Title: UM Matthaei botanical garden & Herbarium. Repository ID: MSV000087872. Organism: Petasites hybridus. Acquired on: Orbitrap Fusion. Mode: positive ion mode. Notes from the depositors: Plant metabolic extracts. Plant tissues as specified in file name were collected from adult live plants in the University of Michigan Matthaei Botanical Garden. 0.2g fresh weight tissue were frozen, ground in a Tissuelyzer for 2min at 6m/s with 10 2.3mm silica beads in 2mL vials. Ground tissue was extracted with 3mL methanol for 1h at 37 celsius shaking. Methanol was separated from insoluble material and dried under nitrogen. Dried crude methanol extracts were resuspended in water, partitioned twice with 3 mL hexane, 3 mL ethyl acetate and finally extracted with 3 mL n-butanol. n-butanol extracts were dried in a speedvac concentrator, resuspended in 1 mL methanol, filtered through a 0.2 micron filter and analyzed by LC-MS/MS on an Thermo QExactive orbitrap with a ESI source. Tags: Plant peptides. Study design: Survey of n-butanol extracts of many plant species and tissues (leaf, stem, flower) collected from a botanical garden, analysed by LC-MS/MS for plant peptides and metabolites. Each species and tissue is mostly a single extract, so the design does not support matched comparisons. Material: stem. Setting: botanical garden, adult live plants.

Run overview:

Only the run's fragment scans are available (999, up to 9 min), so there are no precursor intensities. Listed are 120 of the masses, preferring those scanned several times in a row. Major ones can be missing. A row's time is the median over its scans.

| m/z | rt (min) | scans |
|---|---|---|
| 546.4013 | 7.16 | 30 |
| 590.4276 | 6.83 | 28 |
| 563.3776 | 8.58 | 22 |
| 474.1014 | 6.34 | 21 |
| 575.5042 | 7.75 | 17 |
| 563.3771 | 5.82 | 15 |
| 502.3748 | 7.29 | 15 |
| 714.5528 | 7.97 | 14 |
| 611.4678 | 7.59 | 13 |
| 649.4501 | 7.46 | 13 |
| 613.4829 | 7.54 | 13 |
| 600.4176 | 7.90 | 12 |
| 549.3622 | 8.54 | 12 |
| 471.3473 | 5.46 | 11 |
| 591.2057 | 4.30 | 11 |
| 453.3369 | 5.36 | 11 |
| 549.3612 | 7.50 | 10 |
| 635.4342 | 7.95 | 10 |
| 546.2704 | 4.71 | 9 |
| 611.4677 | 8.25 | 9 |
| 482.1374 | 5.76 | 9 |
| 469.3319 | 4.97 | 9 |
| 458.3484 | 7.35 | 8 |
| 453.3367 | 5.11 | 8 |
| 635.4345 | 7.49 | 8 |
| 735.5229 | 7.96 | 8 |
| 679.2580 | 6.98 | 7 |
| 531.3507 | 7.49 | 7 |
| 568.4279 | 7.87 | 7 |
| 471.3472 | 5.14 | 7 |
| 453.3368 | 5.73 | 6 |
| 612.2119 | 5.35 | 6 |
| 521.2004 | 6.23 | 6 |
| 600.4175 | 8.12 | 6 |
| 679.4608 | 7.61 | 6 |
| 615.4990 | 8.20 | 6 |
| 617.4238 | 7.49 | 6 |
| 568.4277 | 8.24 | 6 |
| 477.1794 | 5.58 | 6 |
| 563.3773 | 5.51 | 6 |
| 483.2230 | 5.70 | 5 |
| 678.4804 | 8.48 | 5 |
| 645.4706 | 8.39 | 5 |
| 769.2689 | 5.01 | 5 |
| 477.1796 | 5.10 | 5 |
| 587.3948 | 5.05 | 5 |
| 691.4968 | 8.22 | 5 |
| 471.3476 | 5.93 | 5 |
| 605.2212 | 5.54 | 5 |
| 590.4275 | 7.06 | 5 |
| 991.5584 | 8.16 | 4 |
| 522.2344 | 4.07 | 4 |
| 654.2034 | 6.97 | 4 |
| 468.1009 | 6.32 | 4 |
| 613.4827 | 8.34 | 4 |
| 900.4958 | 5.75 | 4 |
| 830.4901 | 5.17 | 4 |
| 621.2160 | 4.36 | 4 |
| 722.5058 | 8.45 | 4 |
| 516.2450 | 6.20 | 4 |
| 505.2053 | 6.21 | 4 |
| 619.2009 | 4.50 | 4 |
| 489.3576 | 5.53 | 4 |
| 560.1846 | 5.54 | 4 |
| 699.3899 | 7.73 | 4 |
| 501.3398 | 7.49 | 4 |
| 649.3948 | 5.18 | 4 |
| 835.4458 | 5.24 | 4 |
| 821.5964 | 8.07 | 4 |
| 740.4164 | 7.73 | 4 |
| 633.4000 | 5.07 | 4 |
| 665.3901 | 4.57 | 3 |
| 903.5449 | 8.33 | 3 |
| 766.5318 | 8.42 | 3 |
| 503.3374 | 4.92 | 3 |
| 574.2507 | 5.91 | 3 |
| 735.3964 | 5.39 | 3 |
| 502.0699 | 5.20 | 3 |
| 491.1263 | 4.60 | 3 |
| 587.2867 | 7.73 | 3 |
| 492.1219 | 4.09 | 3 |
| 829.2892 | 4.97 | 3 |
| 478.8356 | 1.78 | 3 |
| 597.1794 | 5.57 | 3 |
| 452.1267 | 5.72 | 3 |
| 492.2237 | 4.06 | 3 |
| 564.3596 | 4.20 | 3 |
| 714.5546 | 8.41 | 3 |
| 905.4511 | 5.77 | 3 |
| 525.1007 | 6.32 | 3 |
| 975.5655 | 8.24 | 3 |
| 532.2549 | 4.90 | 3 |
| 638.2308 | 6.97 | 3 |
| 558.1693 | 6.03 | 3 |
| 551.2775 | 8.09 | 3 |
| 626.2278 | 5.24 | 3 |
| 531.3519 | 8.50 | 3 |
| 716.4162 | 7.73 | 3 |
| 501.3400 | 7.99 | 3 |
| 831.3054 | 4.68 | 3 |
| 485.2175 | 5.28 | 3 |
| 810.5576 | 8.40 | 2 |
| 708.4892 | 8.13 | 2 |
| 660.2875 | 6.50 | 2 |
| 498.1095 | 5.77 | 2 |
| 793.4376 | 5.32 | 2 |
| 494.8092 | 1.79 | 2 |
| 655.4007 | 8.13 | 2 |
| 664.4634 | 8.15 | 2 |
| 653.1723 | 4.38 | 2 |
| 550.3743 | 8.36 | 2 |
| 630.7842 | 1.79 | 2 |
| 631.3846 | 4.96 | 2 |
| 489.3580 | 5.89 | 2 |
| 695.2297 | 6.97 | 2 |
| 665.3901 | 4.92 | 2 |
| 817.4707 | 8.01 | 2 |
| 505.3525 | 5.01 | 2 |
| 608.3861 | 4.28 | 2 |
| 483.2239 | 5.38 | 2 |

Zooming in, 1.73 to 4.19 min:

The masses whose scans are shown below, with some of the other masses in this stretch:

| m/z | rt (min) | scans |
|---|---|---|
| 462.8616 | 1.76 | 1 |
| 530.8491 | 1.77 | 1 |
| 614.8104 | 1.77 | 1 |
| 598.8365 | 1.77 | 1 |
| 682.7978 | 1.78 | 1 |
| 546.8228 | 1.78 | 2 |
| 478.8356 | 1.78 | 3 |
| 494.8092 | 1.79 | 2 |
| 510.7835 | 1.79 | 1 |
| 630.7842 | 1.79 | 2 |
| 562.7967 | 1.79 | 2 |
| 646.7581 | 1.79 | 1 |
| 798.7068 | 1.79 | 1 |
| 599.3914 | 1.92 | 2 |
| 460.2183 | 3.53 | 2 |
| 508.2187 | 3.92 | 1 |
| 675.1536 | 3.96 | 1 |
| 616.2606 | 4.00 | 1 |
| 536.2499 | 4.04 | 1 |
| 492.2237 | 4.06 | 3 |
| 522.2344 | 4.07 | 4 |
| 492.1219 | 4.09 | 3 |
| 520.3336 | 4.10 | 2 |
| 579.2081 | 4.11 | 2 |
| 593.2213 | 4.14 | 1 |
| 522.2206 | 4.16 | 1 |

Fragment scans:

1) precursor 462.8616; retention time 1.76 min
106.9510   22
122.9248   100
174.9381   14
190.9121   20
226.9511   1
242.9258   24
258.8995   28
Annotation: Reads as inorganic or metal-containing ion.

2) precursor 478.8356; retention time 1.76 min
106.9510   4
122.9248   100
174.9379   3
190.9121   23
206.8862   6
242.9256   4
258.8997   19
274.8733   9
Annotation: Reads as inorganic or metal-containing ion.

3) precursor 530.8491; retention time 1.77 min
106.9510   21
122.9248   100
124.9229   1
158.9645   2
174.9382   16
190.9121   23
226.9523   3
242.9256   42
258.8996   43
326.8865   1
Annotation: Reads as inorganic or metal-containing ion.

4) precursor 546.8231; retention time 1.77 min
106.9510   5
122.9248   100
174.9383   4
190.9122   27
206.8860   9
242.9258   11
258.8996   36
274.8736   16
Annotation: Reads as inorganic or metal-containing ion.

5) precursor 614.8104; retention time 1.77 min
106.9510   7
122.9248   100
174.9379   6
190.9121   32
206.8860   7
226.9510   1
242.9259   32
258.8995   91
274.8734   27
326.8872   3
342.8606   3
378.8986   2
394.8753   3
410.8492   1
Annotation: Reads as inorganic or metal-containing ion.

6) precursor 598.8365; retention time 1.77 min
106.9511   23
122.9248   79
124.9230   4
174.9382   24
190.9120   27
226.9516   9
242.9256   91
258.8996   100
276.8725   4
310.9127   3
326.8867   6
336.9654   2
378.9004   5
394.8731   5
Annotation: Reads as inorganic or metal-containing ion.

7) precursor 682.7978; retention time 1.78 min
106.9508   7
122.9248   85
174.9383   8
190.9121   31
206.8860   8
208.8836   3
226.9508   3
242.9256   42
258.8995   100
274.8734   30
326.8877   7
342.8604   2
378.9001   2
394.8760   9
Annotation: Reads as inorganic or metal-containing ion.

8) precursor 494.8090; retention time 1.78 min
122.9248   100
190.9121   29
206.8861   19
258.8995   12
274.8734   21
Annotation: Reads as inorganic or metal-containing ion.

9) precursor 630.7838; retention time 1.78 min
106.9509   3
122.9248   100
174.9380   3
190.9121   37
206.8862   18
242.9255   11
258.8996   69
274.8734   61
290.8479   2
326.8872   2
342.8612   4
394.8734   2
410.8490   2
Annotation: Reads as inorganic or metal-containing ion.

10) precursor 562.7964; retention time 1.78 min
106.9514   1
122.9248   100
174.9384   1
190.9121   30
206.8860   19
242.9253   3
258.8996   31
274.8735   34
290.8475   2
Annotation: Reads as inorganic or metal-containing ion.

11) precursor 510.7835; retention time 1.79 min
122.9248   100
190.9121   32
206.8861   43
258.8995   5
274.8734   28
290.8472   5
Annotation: Reads as inorganic or metal-containing ion.

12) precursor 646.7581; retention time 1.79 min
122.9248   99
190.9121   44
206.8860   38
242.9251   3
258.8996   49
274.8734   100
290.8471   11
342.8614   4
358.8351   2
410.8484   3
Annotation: Reads as inorganic or metal-containing ion.

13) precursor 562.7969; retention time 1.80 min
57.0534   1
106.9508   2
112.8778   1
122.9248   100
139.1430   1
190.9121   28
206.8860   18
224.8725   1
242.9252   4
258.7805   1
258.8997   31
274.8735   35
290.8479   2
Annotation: Reads as inorganic or metal-containing ion.

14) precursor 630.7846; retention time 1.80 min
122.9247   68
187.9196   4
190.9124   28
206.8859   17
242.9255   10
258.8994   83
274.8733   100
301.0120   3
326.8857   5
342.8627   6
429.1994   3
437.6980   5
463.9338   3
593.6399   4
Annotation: Reads as inorganic or metal-containing ion.

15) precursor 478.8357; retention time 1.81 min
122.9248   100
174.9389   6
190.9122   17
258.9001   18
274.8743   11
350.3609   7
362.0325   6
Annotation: Reads as inorganic or metal-containing ion.

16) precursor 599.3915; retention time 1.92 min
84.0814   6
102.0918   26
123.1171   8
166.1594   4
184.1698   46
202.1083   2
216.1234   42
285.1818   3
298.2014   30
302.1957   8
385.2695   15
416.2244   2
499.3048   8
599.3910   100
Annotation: Fragments with one fitting formula: 166.1594 C11H20N+, 123.1171 C9H15+, 102.0918 C5H12NO+, 84.0814 C5H10N+. Ranked ion formulas (unconfirmed): C31H55N2O9+ 0.21.

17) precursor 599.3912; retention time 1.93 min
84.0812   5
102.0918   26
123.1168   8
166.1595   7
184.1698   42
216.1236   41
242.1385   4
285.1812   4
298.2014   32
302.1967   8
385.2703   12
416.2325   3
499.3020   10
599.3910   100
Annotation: Fragments with one fitting formula: 166.1595 C11H20N+, 123.1168 C9H15+, 102.0918 C5H12NO+, 84.0812 C5H10N+. Ranked ion formulas (unconfirmed): C31H55N2O9+ 0.24.

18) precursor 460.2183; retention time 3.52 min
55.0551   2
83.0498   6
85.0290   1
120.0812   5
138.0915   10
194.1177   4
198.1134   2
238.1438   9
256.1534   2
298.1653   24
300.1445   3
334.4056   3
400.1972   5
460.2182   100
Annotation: C21H34NO10+; most likely C21H33NO10 as [M+H]+. No structure assigned.
Peak assignments:
55.0551 C4H7+
83.0498 C5H7O+
85.0290 C4H5O2+
120.0812 C8H10N+
138.0915 C8H12NO+
194.1177 C11H16NO2+
198.1134 C10H16NO3+
238.1438 C13H20NO3+
256.1534 C13H22NO4+
298.1653 C15H24NO5+
300.1445 C14H22NO6+
400.1972 C19H30NO8+
460.2182 precursor

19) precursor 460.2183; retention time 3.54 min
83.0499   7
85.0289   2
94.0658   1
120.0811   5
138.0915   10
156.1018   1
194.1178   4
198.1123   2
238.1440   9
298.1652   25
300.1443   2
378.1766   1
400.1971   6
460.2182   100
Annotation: C21H34NO10+; most likely C21H33NO10 as [M+H]+. No structure assigned.
Peak assignments:
83.0499 C5H7O+
85.0289 C4H5O2+
94.0658 C6H8N+
120.0811 C8H10N+
138.0915 C8H12NO+
156.1018 C8H14NO2+
194.1178 C11H16NO2+
198.1123 C10H16NO3+
238.1440 C13H20NO3+
298.1652 C15H24NO5+
300.1443 C14H22NO6+
400.1971 C19H30NO8+
460.2182 precursor

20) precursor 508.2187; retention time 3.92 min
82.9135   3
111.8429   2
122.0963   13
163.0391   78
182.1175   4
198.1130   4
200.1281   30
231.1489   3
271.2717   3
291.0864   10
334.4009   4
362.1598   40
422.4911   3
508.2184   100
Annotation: Mass differences fit C6H10O4 to 362.1598. Ranked ion formulas (unconfirmed): C25H34NO10+ 0.71. Under C25H34NO10+: assigned ions: 362.1598 C19H24NO6+, 291.0864 C15H15O6+, 200.1281 C10H18NO3+, 198.1130 C10H16NO3+, 182.1175 C10H16NO2+, 163.0391 C9H7O3+.

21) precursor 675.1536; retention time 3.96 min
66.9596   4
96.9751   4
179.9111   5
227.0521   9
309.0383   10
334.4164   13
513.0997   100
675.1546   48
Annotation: C29H32NaO17+; most likely C29H32O17 as [M+Na]+. No structure assigned. Likely class: Flavonoids.
Possible structures for C29H32O17 [M+Na]+ (probability):
CC(=O)OCC1OC(Oc2c(-c3ccc(O)cc3)oc3cc(OC4OC(CO)C(O)C(O)C4O)cc(O)c3c2=O)C(O)C(O)C1O 46%
none of these 54%
Peak assignments:
227.0521 C8H12NaO6+
513.0997 C23H22NaO12+
675.1546 precursor

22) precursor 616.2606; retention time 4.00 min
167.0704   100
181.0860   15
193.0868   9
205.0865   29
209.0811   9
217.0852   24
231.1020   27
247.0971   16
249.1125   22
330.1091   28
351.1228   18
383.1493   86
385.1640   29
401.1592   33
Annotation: C28H42NO14+; most likely C28H38O14 as [M+NH4]+. No structure assigned. Likely class: Lignan glycosides.
Peak assignments:
167.0704 C9H11O3+
181.0860 C10H13O3+
193.0868 C11H13O3+
205.0865 C12H13O3+
209.0811 C11H13O4+
217.0852 C13H13O3+
231.1020 C14H15O3+
247.0971 C14H15O4+
249.1125 C14H17O4+
330.1091 C18H18O6+•

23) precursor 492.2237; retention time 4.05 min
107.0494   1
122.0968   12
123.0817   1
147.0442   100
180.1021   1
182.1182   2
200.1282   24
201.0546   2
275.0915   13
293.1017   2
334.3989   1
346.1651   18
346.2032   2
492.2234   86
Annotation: Tentative composition C25H34NO9+. A better scan would help confirm this.
Peak assignments:
147.0442 C9H7O2+
200.1282 C10H18NO3+
275.0915 C15H15O5+
346.1651 C19H24NO5+
492.2234 precursor

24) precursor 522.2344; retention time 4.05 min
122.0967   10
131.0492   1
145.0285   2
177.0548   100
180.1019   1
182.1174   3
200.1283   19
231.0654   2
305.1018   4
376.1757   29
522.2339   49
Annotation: Tentative composition C26H36NO10+. A better scan would help confirm this.
Peak assignments:
177.0548 C10H9O3+
200.1283 C10H18NO3+
305.1018 C16H17O6+
376.1757 C20H26NO6+
522.2339 precursor

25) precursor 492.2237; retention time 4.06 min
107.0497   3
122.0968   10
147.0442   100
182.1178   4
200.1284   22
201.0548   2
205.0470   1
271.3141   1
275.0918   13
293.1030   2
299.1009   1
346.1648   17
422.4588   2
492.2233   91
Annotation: Tentative composition C25H34NO9+. A better scan would help confirm this.
Peak assignments:
147.0442 C9H7O2+
182.1178 C10H16NO2+
200.1284 C10H18NO3+
275.0918 C15H15O5+
346.1648 C19H24NO5+
492.2233 precursor

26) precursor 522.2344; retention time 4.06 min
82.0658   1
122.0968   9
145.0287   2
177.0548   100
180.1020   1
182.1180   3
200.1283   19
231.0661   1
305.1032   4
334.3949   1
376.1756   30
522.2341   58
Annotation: Tentative composition C26H36NO10+. A better scan would help confirm this.
Peak assignments:
177.0548 C10H9O3+
200.1283 C10H18NO3+
305.1032 C16H17O6+
376.1756 C20H26NO6+
522.2341 precursor

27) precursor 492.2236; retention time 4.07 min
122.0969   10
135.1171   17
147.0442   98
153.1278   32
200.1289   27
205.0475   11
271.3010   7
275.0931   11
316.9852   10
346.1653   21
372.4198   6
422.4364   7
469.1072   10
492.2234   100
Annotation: Tentative composition C25H34NO9+. A better scan would help confirm this.
Peak assignments:
135.1171 C10H15+
147.0442 C9H7O2+
153.1278 C10H17O+
200.1289 C10H18NO3+
275.0931 C15H15O5+
346.1653 C19H24NO5+
492.2234 precursor

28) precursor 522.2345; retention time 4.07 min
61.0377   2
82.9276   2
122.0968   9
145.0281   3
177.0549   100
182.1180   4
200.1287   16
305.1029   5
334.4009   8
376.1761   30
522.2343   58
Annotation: Ion formula C26H36NO10+; adduct and structure open. A better scan would help confirm this.
Peak assignments:
177.0549 C10H9O3+
182.1180 C10H16NO2+
200.1287 C10H18NO3+
305.1029 C16H17O6+
376.1761 C20H26NO6+
522.2343 precursor

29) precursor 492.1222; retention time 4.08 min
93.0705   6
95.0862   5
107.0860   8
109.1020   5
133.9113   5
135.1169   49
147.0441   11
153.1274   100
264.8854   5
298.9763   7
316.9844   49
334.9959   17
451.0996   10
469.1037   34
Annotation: Fragments with one fitting formula: 135.1169 C10H15+, 109.1020 C8H13+, 107.0860 C8H11+, 95.0862 C7H11+, 93.0705 C7H9+.

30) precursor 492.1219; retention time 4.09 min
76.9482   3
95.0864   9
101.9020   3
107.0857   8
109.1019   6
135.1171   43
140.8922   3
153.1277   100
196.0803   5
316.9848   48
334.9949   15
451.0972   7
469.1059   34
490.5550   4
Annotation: Fragments with one fitting formula: 153.1277 C10H17O+, 135.1171 C10H15+, 109.1019 C8H13+, 107.0857 C8H11+, 95.0864 C7H11+.

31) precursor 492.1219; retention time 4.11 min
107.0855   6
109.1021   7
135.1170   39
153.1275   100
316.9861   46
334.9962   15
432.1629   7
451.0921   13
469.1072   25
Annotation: Fragments with one fitting formula: 135.1170 C10H15+, 109.1021 C8H13+, 107.0855 C8H11+.

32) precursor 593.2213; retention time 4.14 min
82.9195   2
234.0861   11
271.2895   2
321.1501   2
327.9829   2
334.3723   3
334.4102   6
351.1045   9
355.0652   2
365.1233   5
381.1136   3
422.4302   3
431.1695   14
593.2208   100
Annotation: Tentatively COc1cc(C(O)C(CO)Oc2c(OC)cc(CCCO)cc2OC)ccc1OC1OC(CO)C(O)C(O)C1O or a related isomer (C27H38O13, [M+Na]+). Likely class: Lignan glycosides.
Possible structures for C27H38O13 [M+Na]+ (probability):
COc1cc(C(O)C(CO)Oc2c(OC)cc(CCCO)cc2OC)ccc1OC1OC(CO)C(O)C(O)C1O 36%
none of these 64%
Peak assignments:
234.0861 C11H15NaO4+•
321.1501 C21H21O3+
351.1045 C15H20NaO8+
365.1233 C18H21O8+
593.2208 precursor

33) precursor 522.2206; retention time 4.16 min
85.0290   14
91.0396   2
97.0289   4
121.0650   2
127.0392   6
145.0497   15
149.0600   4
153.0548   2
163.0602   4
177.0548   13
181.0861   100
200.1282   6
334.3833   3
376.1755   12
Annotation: Tentatively C=CCc1cc(OC)c(OC2OC(CO)C(O)C(O)C2O)c(OC2OC(CO)C(O)C(O)C2O)c1 or a related isomer (C22H32O13, [M+NH4]+). Likely class: Organooxygen compounds.
Peak assignments:
85.0290 C4H5O2+
127.0392 C6H7O3+
145.0497 C6H9O4+
149.0600 C9H9O2+
177.0548 C10H9O3+
181.0861 C10H13O3+
200.1282 C10H18NO3+
376.1755 C20H26NO6+

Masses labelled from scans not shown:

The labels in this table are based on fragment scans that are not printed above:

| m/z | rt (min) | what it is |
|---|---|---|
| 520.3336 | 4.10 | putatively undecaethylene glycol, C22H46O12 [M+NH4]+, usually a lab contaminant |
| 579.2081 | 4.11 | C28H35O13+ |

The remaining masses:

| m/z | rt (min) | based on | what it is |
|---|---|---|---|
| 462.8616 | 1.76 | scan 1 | probably an inorganic or metal-containing ion |
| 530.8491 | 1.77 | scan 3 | probably an inorganic or metal-containing ion |
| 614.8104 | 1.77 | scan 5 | probably an inorganic or metal-containing ion |
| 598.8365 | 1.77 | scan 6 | probably an inorganic or metal-containing ion |
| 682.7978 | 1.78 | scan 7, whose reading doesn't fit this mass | not assigned |
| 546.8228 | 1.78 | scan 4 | probably an inorganic or metal-containing ion |
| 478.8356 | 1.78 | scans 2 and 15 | probably an inorganic or metal-containing ion |
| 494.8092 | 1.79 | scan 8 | probably an inorganic or metal-containing ion |
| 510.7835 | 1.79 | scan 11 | probably an inorganic or metal-containing ion |
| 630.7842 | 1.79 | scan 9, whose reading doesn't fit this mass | not assigned |
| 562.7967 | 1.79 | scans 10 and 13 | probably an inorganic or metal-containing ion |
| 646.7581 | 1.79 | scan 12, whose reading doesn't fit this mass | not assigned |
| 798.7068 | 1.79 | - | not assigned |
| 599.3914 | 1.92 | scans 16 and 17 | not assigned |
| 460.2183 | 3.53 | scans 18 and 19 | probably C21H33NO10 [M+H]+ |
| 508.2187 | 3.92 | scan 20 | not assigned |
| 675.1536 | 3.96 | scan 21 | probably C29H32O17 [M+Na]+ |
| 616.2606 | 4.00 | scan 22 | probably C28H38O14 [M+NH4]+ |
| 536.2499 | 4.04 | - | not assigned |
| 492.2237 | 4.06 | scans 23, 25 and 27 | tentatively C25H34NO9+ |
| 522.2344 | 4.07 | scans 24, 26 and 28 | tentatively C26H36NO10+ |
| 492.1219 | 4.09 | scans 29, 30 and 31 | not assigned |
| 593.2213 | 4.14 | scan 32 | tentatively COc1cc(C(O)C(CO)Oc2c(OC)cc(CCCO)cc2OC)ccc1OC1OC(CO)C(O)C(O)C1O or an isomer, C27H38O13 [M+Na]+ |
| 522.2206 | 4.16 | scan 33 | tentatively C=CCc1cc(OC)c(OC2OC(CO)C(O)C(O)C2O)c(OC2OC(CO)C(O)C(O)C2O)c1 or an isomer, C22H32O13 [M+NH4]+ |